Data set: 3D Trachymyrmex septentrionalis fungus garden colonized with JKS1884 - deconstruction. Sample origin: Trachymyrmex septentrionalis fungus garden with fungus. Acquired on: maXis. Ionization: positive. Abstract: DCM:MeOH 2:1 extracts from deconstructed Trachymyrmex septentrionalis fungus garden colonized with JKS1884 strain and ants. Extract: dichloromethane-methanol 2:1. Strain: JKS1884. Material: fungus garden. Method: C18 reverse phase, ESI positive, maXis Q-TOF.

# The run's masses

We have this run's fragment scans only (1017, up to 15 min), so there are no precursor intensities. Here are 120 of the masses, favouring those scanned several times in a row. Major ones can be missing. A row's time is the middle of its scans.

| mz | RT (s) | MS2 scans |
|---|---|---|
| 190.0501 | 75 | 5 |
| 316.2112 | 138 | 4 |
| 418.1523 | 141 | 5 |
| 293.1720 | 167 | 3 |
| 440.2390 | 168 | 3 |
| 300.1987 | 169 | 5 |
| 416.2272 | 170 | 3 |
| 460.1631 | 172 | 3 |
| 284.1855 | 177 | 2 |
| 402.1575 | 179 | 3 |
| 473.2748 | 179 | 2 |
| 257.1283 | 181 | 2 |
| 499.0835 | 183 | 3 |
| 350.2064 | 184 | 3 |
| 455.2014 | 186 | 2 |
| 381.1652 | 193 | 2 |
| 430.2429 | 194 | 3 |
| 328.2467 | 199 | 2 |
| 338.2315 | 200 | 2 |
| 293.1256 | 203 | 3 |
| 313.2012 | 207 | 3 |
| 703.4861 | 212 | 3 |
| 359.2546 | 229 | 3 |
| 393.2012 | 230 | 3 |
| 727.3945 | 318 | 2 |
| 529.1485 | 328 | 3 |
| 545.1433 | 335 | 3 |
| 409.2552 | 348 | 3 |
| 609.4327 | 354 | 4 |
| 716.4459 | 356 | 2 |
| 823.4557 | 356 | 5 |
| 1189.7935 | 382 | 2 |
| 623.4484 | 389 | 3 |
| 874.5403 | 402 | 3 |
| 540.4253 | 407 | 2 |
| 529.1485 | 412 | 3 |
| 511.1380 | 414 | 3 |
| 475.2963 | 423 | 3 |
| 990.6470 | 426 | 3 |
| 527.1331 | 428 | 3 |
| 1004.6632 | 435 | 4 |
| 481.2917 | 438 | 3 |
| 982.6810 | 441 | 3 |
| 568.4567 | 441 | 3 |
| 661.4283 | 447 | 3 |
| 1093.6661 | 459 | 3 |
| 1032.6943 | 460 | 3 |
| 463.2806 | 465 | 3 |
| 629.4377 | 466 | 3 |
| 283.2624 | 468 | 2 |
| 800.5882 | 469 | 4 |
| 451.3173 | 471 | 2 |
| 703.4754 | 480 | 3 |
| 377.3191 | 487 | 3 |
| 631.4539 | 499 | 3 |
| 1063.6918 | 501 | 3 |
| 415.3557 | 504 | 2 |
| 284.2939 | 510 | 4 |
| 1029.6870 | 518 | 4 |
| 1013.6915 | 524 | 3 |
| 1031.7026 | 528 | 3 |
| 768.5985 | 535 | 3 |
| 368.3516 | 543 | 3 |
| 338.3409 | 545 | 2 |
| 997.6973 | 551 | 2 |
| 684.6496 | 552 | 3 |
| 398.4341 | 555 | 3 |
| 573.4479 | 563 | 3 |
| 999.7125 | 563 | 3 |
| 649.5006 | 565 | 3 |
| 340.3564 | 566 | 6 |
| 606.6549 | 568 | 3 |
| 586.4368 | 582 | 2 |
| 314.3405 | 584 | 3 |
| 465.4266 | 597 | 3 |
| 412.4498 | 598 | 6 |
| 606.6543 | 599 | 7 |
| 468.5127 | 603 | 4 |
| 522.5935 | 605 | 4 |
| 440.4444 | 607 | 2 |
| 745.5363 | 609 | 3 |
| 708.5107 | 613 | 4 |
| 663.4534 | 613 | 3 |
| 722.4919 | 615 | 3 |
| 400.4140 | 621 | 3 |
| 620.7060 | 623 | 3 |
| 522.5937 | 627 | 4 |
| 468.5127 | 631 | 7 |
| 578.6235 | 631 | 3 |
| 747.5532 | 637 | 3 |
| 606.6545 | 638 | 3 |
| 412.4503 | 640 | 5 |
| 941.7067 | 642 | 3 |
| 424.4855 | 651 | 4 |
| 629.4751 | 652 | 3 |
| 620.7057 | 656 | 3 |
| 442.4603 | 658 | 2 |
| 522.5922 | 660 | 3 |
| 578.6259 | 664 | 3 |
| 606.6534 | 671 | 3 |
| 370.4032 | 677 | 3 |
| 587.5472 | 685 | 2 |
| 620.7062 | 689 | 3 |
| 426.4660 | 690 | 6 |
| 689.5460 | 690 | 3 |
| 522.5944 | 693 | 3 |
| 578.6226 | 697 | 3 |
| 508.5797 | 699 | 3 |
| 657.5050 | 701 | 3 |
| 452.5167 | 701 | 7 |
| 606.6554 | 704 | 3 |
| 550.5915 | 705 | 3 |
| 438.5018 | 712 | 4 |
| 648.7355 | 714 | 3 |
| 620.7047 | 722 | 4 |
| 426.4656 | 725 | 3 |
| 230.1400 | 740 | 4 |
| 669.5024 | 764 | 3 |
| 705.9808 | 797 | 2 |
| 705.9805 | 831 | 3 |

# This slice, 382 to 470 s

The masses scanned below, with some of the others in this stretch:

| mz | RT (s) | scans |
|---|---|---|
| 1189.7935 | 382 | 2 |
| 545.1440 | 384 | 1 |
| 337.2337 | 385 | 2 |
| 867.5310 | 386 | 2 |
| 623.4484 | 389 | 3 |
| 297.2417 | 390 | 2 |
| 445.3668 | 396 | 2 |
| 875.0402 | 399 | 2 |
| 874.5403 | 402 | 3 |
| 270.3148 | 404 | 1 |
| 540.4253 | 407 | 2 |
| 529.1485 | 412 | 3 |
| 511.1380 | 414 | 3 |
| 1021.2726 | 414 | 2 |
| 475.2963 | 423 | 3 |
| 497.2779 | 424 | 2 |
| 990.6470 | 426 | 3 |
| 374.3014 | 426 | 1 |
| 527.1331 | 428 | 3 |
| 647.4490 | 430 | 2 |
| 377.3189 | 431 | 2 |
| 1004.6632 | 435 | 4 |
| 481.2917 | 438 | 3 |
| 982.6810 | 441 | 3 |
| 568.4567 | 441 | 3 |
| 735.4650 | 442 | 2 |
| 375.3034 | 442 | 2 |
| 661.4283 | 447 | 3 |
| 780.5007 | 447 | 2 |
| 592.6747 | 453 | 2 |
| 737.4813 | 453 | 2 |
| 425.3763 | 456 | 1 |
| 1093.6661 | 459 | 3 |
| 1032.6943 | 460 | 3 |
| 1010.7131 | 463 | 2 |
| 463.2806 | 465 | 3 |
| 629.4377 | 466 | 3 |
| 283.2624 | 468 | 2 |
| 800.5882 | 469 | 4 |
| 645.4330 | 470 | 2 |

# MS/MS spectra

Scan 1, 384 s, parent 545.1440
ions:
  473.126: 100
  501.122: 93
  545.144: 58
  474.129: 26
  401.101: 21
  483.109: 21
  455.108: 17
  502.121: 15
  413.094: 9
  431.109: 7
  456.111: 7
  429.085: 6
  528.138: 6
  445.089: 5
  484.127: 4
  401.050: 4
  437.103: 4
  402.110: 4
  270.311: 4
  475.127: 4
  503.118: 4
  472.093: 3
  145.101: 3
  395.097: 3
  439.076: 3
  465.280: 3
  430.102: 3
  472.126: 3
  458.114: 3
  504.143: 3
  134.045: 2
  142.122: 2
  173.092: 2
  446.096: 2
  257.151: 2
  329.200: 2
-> Tentative composition C30H25O10+.

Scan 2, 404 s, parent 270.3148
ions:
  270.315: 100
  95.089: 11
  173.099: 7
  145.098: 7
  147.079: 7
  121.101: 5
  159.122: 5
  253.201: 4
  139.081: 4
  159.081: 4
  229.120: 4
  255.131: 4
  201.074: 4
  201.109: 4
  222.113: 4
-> Tentative composition C18H40N+.

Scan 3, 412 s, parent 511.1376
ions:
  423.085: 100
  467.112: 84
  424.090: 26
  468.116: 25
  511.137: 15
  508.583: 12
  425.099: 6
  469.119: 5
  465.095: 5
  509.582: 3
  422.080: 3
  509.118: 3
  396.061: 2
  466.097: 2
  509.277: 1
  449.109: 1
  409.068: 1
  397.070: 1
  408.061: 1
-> Tentative composition C30H23O8+. Another ion of the same compound would help confirm this.
Peak assignments: 511.137 precursor; 467.112 C28H19O7+ (C2H4O lost); 465.095 C28H17O7+ (C2H6O lost); 423.085 C26H15O6+ (C4H8O2 lost)

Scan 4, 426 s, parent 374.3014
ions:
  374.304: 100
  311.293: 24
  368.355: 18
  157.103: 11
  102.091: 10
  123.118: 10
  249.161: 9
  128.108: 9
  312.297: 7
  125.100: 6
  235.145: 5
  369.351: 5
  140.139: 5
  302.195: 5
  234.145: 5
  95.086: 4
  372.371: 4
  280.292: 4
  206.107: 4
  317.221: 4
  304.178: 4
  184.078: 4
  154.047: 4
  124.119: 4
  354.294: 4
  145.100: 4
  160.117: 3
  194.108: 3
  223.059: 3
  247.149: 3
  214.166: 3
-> Tentative composition C22H41NNaO2+. Another ion of the same compound would help confirm this.

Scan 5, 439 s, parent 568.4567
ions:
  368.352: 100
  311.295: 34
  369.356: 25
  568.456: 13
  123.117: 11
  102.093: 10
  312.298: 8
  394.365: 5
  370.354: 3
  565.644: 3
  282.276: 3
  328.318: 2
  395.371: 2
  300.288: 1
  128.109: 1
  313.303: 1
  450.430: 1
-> C33H62NO6+; most likely C33H61NO6 as [M+H]+. No structure assigned. A better scan would help confirm this.
Peak assignments: 568.456 precursor; 368.352 C23H46NO2+; 311.295 C20H39O2+; 123.117 C9H15+
Ranked candidates for C33H61NO6 [M+H]+: CCCCCCCCCCCCCCCCCC(=O)OCCN1C(C)(C)CC(OC(=O)CCC(=O)O)CC1(C)C (in silico) (0.15); none of these (0.85)

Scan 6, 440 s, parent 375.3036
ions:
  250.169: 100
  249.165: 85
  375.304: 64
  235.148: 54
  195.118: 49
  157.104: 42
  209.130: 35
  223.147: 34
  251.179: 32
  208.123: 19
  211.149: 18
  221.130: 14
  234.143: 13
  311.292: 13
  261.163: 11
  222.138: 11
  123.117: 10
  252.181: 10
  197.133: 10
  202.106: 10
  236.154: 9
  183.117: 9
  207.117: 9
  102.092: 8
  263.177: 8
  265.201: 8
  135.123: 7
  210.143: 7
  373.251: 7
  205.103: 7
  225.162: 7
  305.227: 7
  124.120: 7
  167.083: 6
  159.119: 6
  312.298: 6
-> Tentative composition C28H39+. May be an in-source fragment.

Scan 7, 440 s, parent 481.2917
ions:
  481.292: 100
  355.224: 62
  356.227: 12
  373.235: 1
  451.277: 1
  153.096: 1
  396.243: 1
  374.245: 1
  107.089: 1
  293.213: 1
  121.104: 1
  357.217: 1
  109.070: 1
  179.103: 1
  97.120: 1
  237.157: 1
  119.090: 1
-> C28H42NaO5+; most likely C28H42O5 as [M+Na]+. No structure assigned.
Peak assignments: 481.292 precursor; 355.224 C21H32NaO3+ (C7H10O2 lost)

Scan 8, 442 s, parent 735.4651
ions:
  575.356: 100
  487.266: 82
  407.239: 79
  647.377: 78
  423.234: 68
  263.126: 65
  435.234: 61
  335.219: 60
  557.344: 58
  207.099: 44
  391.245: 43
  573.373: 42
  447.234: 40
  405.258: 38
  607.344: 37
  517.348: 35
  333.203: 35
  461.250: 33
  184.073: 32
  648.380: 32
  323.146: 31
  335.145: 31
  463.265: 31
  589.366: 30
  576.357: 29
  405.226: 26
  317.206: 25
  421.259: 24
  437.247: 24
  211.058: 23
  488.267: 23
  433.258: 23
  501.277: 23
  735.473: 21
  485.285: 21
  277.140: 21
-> Formula candidates: C39H68NaO11+ 0.13.

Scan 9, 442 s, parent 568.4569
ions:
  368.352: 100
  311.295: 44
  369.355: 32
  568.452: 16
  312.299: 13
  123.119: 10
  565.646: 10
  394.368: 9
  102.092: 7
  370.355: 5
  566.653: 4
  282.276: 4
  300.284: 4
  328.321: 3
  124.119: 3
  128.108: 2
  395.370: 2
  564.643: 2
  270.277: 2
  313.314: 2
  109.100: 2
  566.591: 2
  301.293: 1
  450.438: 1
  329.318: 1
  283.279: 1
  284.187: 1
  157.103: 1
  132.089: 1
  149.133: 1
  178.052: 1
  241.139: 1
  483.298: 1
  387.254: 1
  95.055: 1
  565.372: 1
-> C33H62NO6+; most likely C33H61NO6 as [M+H]+. No structure assigned. Class: Fatty Acyls. A better scan would help confirm this.
Peak assignments: 568.452 precursor; 394.368 C25H48NO2+ (C8H14O4 lost); 368.352 C23H46NO2+; 311.295 C20H39O2+
Ranked candidates for C33H61NO6 [M+H]+: CCCCCCCCCCCCCCCCCC(=O)OCCN1C(C)(C)CC(OC(=O)CCC(=O)O)CC1(C)C (in silico) (0.20); none of these (0.80)

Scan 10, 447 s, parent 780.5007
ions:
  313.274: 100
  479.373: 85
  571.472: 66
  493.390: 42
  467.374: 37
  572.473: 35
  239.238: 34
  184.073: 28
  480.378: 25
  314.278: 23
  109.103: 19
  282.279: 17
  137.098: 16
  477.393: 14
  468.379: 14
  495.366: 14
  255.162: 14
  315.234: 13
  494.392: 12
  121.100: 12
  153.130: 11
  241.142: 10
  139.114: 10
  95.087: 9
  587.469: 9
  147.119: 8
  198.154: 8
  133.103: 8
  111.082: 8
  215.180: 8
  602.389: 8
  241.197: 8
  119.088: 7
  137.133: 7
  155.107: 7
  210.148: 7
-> By mass alone: 155.107 C9H15O2+, 137.133 C10H17+.

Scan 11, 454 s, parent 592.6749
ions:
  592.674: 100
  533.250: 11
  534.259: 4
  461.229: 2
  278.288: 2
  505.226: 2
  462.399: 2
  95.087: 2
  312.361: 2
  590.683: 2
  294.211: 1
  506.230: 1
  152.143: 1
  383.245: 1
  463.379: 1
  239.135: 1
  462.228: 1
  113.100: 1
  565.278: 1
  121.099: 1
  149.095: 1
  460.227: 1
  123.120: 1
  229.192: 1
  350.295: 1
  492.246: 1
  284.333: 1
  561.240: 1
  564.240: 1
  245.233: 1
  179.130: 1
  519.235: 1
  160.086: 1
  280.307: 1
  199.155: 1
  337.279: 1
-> Ion formula C41H86N+; adduct and structure open. A better scan would help confirm this.

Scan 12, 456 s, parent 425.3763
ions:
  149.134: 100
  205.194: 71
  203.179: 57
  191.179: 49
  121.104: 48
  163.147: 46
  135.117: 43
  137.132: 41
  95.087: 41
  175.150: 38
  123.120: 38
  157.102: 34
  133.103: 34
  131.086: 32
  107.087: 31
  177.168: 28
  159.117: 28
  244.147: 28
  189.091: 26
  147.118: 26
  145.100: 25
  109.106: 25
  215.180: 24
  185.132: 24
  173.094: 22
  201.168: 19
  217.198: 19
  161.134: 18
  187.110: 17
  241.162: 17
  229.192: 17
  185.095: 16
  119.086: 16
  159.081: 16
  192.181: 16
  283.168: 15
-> Ion formula C30H49O+; adduct and structure open.

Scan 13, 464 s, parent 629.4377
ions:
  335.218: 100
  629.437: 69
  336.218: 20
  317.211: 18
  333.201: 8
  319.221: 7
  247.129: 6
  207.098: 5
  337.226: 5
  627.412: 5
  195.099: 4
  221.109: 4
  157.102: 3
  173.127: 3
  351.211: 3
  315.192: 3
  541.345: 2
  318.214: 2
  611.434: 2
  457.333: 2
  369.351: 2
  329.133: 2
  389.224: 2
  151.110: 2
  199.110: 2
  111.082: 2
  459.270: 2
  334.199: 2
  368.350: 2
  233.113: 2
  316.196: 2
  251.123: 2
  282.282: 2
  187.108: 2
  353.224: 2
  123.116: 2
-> C36H62NaO7+; most likely C36H62O7 as [M+Na]+. No structure assigned.
Peak assignments: 629.437 precursor; 335.218 C18H32NaO4+; 317.211 C20H29O3+; 247.129 C13H20NaO3+; 195.099 C9H16NaO3+

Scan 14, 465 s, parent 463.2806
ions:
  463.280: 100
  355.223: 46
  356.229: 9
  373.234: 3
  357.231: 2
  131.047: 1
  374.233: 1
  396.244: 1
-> C28H40NaO4+; most likely C28H40O4 as [M+Na]+. No structure assigned.
Peak assignments: 463.280 precursor; 373.234 C21H34NaO4+ (C7H6 lost); 355.223 C21H32NaO3+ (C7H8O lost)
Ranked candidates for C28H40O4 [M+Na]+: Jiangxienone, CC(C)C(C)C=CC(C)C1CCC2C(=CC(=O)OC3(C)CCC=CC3=O)C(=O)CCC21C (0.48); none of these (0.52)

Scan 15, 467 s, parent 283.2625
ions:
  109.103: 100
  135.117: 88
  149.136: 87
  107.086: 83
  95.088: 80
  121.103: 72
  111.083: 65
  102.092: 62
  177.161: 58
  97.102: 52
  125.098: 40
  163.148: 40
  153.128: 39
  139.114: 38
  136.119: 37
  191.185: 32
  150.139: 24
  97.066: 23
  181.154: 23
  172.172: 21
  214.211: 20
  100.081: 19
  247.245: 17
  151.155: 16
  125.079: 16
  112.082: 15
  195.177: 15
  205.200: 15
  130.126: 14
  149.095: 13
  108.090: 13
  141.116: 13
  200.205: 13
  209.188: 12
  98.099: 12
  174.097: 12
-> Ion formula C18H35O2+; adduct and structure open. Much of the strong signal is not assigned to this ion.

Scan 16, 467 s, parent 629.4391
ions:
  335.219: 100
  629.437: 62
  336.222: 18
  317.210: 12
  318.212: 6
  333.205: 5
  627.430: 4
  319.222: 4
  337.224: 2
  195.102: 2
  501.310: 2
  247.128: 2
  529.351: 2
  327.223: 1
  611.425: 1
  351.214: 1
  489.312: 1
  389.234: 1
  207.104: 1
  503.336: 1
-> C36H62NaO7+; most likely C36H62O7 as [M+Na]+. No structure assigned.
Peak assignments: 629.437 precursor; 335.219 C18H32NaO4+

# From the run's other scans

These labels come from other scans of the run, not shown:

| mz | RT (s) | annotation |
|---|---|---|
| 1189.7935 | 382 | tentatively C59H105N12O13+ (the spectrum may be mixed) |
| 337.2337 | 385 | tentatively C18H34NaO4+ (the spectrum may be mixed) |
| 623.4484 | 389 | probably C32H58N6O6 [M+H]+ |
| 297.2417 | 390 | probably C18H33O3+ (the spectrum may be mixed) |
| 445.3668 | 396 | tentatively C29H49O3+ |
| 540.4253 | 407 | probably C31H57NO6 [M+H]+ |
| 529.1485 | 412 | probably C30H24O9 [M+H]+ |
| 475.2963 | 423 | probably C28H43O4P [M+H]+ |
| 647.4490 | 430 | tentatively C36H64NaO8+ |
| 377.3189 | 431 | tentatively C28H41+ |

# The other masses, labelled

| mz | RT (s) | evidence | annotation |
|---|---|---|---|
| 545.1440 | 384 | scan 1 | tentatively C30H25O10+ |
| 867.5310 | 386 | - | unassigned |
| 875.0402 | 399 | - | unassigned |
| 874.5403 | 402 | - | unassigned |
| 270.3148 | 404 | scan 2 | tentatively C18H40N+ |
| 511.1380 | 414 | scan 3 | tentatively C30H23O8+ |
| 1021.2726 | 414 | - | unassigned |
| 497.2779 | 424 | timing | probably [M+Na]+ of the molecule that gives 475.2963 (C28H43O4P) |
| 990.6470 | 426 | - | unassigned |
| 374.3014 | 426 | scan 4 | tentatively C22H41NNaO2+ |
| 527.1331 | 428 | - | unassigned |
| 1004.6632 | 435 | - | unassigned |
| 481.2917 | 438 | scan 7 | probably C28H42O5 [M+Na]+ |
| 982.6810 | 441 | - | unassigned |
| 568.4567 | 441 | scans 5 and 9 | probably C33H61NO6 [M+H]+ |
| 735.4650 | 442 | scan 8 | unassigned |
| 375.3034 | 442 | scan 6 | tentatively C28H39+ |
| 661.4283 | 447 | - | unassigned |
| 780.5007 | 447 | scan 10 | unassigned |
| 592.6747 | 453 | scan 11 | probably C41H86N+ |
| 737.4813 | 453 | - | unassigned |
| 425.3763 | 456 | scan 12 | probably C30H49O+ |
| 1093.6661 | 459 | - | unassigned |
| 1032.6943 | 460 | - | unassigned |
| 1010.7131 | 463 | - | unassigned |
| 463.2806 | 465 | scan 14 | probably C28H40O4 [M+Na]+ |
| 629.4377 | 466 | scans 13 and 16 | probably C36H62O7 [M+Na]+ |
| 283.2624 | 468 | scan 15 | probably C18H35O2+ (the spectrum may be mixed) |
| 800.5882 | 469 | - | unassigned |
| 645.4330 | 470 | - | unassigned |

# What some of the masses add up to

- At 423 s, 2 masses probably come from one molecule, C28H43O4P: 475.2963 [M+H]+ and 497.2779 [M+Na]+.